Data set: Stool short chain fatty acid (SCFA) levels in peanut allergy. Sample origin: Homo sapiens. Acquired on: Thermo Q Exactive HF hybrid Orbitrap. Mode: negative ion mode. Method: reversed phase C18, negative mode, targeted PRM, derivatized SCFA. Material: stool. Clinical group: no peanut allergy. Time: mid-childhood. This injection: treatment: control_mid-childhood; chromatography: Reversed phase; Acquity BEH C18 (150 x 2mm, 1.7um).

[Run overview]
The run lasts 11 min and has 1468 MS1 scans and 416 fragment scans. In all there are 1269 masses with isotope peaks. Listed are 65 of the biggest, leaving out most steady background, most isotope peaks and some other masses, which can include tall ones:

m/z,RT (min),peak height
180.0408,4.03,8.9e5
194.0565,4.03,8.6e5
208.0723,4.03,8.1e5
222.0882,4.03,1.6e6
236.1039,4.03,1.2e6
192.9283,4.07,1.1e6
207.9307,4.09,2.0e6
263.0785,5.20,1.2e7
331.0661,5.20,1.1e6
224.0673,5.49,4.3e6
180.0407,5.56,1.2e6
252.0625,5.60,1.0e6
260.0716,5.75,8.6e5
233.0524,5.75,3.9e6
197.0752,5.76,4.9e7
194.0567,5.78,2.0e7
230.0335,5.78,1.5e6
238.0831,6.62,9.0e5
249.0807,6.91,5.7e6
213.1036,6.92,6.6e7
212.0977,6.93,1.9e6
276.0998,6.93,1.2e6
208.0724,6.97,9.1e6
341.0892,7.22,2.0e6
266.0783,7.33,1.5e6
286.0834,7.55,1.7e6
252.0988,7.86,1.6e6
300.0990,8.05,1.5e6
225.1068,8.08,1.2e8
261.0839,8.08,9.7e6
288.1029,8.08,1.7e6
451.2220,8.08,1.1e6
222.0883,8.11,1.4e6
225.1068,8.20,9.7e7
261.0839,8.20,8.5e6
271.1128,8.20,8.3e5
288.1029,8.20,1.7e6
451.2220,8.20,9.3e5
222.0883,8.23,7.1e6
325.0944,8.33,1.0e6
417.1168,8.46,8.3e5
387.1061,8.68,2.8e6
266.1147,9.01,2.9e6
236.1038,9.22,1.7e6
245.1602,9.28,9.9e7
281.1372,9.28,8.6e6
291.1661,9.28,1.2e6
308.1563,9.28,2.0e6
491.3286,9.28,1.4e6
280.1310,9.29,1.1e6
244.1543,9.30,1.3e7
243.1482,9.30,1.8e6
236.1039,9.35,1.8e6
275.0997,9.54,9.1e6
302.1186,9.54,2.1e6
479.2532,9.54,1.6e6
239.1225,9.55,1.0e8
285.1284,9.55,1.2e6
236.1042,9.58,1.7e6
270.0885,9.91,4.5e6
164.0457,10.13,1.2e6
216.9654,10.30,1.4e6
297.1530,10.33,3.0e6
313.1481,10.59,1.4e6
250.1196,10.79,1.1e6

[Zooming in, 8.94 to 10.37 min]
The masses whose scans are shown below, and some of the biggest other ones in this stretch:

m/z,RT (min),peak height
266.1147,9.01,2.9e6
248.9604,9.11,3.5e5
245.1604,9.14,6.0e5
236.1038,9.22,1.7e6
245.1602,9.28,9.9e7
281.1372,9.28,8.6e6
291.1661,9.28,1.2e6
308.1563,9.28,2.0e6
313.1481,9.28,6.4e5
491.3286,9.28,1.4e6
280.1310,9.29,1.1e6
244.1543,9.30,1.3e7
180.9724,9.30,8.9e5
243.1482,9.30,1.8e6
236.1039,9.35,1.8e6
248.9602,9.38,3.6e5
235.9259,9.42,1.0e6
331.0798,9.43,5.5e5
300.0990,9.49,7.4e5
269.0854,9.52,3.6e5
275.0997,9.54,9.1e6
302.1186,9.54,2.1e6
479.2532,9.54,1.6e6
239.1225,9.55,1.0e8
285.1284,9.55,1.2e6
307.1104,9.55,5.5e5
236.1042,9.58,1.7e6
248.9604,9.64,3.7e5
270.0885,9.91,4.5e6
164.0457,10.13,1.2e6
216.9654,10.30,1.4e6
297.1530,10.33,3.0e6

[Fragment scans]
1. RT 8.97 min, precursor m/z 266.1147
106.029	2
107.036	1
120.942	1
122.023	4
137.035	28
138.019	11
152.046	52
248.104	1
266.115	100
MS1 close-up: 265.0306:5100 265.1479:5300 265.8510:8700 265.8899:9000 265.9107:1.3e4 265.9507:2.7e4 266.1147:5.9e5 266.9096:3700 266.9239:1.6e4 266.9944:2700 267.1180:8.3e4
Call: No annotation.

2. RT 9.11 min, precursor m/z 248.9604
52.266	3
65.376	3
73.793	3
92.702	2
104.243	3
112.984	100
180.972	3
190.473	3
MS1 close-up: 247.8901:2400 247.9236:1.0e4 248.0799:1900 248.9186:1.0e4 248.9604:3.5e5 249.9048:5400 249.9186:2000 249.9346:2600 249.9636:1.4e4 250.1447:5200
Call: Reads as salt cluster ion (C4H4O8Na3-). This scan alone may not settle the call.

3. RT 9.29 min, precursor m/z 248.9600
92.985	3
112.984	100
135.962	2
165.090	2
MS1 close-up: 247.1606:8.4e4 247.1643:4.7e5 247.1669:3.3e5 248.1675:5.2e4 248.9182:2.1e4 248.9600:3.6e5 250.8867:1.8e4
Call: Reads as inorganic or metal-containing ion.

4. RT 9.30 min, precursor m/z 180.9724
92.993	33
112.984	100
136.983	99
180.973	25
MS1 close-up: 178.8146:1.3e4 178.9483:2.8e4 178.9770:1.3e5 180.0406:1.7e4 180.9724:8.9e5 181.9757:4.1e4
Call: Reads as inorganic or metal-containing ion.

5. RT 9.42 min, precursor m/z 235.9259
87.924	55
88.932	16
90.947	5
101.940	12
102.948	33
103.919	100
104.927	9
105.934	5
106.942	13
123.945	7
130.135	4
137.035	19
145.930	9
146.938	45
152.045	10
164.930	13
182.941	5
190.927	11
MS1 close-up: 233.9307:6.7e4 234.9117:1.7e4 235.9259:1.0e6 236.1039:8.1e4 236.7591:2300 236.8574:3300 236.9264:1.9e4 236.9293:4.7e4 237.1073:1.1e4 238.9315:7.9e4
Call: Reads as inorganic or metal-containing ion.

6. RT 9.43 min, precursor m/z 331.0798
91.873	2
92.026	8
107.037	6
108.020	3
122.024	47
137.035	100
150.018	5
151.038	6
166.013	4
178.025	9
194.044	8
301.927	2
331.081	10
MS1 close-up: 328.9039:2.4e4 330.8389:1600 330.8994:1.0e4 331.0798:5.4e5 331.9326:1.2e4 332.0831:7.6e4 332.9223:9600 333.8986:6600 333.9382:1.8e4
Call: Likely 1,3-bis(4-nitroanilino)urea, O=C(NNc1ccc([N+](=O)[O-])cc1)NNc1ccc([N+](=O)[O-])cc1 (C13H12N6O5, [M-H]-).
Possible structures for C13H12N6O5 [M-H]- (probability): 1,3-bis(4-nitroanilino)urea, O=C(NNc1ccc([N+](=O)[O-])cc1)NNc1ccc([N+](=O)[O-])cc1 (0.72); none of these (0.28)
Peak formulas, by exact mass: 331.081: precursor; 178.025: C7H4N3O3- loss of C6H7N3O2; 150.018: C7H4NO3- loss of C6H7N5O2; 122.024: C6H4NO2-; 107.037: C4H3N4-; 92.026: C4H2N3-

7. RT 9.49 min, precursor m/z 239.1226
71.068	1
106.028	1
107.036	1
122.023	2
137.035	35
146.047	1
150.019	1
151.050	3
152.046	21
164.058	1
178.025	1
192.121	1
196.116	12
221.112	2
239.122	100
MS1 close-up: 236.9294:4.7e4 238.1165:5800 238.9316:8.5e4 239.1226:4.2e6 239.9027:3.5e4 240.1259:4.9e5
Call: Precursor loses HNCO to 196.116.

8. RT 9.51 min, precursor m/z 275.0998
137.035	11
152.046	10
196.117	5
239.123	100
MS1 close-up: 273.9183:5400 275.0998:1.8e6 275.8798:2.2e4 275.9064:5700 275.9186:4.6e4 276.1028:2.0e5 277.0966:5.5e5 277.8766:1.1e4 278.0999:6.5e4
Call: Precursor loses HCl to 239.123. Ranked ion formulas (unconfirmed): C17H17ClF-, score 0.08.

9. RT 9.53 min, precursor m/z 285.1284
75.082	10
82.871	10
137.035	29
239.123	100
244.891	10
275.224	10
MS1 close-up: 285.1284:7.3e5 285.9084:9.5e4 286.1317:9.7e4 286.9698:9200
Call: Precursor loses CH2O2 to 239.123.

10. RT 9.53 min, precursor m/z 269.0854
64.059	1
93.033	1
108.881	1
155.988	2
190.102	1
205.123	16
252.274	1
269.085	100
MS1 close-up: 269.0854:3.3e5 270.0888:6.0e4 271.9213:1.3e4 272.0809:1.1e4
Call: Likely 4-heptanoylbenzenesulfonic acid, CCCCCCC(=O)c1ccc(S(=O)(=O)O)cc1 (C13H18O4S, [M-H]-).
Possible structures for C13H18O4S [M-H]- (probability): 4-heptanoylbenzenesulfonic acid, CCCCCCC(=O)c1ccc(S(=O)(=O)O)cc1 (0.79); none of these (0.21)
Peak formulas, by exact mass: 269.085: precursor; 205.123: C13H17O2- loss of O2S; 155.988: C6H4O3S-•

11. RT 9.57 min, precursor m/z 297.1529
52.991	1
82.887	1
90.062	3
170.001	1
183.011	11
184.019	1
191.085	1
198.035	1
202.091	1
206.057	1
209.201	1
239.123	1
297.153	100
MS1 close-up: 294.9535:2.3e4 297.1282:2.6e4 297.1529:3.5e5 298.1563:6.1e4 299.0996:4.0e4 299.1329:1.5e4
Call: C16H25O3S-; most likely C16H26O3S as [M-H]-. No structure assigned. This scan alone may not settle the call.
Possible structures for C16H26O3S [M-H]- (probability): 4-decan-3-ylbenzenesulfonic acid, CCCCCCCC(CC)c1ccc(S(=O)(=O)O)cc1 (0.17); 4-decan-2-ylbenzenesulfonic acid, CCCCCCCCC(C)c1ccc(S(=O)(=O)O)cc1 (0.06); 4-decylbenzenesulfonic acid, CCCCCCCCCCc1ccc(S(=O)(=O)O)cc1 (0.04); 4-decan-5-ylbenzenesulfonic acid, CCCCCC(CCCC)c1ccc(S(=O)(=O)O)cc1 (0.04); C10-LAS, CCCCCCC(CCC)c1ccc(S(=O)(=O)O)cc1 (0.03); none of these (0.66)
Peak formulas, by exact mass: 297.153: precursor; 184.019: C8H8O3S-•; 183.011: C8H7O3S- loss of C8H18

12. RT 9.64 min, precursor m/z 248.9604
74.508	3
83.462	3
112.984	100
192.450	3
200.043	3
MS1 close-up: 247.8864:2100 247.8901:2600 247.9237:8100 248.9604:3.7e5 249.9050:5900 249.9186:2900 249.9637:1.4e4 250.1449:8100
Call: Reads as salt cluster ion (C4H4O8Na3-). This scan alone may not settle the call.

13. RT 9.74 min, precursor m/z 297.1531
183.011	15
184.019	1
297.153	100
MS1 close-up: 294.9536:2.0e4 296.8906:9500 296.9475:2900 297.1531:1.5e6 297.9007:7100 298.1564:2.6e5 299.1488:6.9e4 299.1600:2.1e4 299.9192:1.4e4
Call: C16H25O3S-; most likely C16H26O3S as [M-H]-. No structure assigned.
Possible structures for C16H26O3S [M-H]- (probability): 4-decan-3-ylbenzenesulfonic acid, CCCCCCCC(CC)c1ccc(S(=O)(=O)O)cc1 (0.19); 4-decan-2-ylbenzenesulfonic acid, CCCCCCCCC(C)c1ccc(S(=O)(=O)O)cc1 (0.07); 4-decylbenzenesulfonic acid, CCCCCCCCCCc1ccc(S(=O)(=O)O)cc1 (0.05); 4-decan-5-ylbenzenesulfonic acid, CCCCCC(CCCC)c1ccc(S(=O)(=O)O)cc1 (0.04); C10-LAS, CCCCCCC(CCC)c1ccc(S(=O)(=O)O)cc1 (0.04); none of these (0.61)
Peak formulas, by exact mass: 297.153: precursor; 183.011: C8H7O3S- loss of C8H18

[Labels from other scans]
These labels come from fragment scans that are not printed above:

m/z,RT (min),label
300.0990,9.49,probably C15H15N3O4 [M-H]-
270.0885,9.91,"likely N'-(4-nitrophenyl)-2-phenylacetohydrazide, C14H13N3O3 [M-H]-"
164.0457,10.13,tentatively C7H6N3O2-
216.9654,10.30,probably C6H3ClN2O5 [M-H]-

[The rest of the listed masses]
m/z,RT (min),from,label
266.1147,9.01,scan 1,unknown
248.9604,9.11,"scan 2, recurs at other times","probably a salt cluster ion (perhaps background, or a peak's tail)"
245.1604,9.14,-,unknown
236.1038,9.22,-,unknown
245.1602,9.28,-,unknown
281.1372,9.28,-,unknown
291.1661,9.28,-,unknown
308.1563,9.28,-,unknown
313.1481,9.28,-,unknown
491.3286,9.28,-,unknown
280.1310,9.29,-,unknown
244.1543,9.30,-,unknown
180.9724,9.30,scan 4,probably an inorganic or metal-containing ion
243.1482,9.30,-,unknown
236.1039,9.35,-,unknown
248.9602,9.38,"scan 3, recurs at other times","probably an inorganic or metal-containing ion (perhaps background, or a peak's tail)"
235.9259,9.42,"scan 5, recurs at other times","probably an inorganic or metal-containing ion (perhaps background, or a peak's tail)"
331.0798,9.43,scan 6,"likely 1,3-bis(4-nitroanilino)urea, C13H12N6O5 [M-H]-"
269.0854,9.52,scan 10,"likely 4-heptanoylbenzenesulfonic acid, C13H18O4S [M-H]-"
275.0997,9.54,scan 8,unknown
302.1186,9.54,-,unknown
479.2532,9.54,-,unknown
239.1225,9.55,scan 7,unknown
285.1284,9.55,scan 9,unknown
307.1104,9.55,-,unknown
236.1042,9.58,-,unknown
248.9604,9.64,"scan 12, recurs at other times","probably a salt cluster ion (perhaps background, or a peak's tail)"
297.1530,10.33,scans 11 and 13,probably C16H26O3S [M-H]-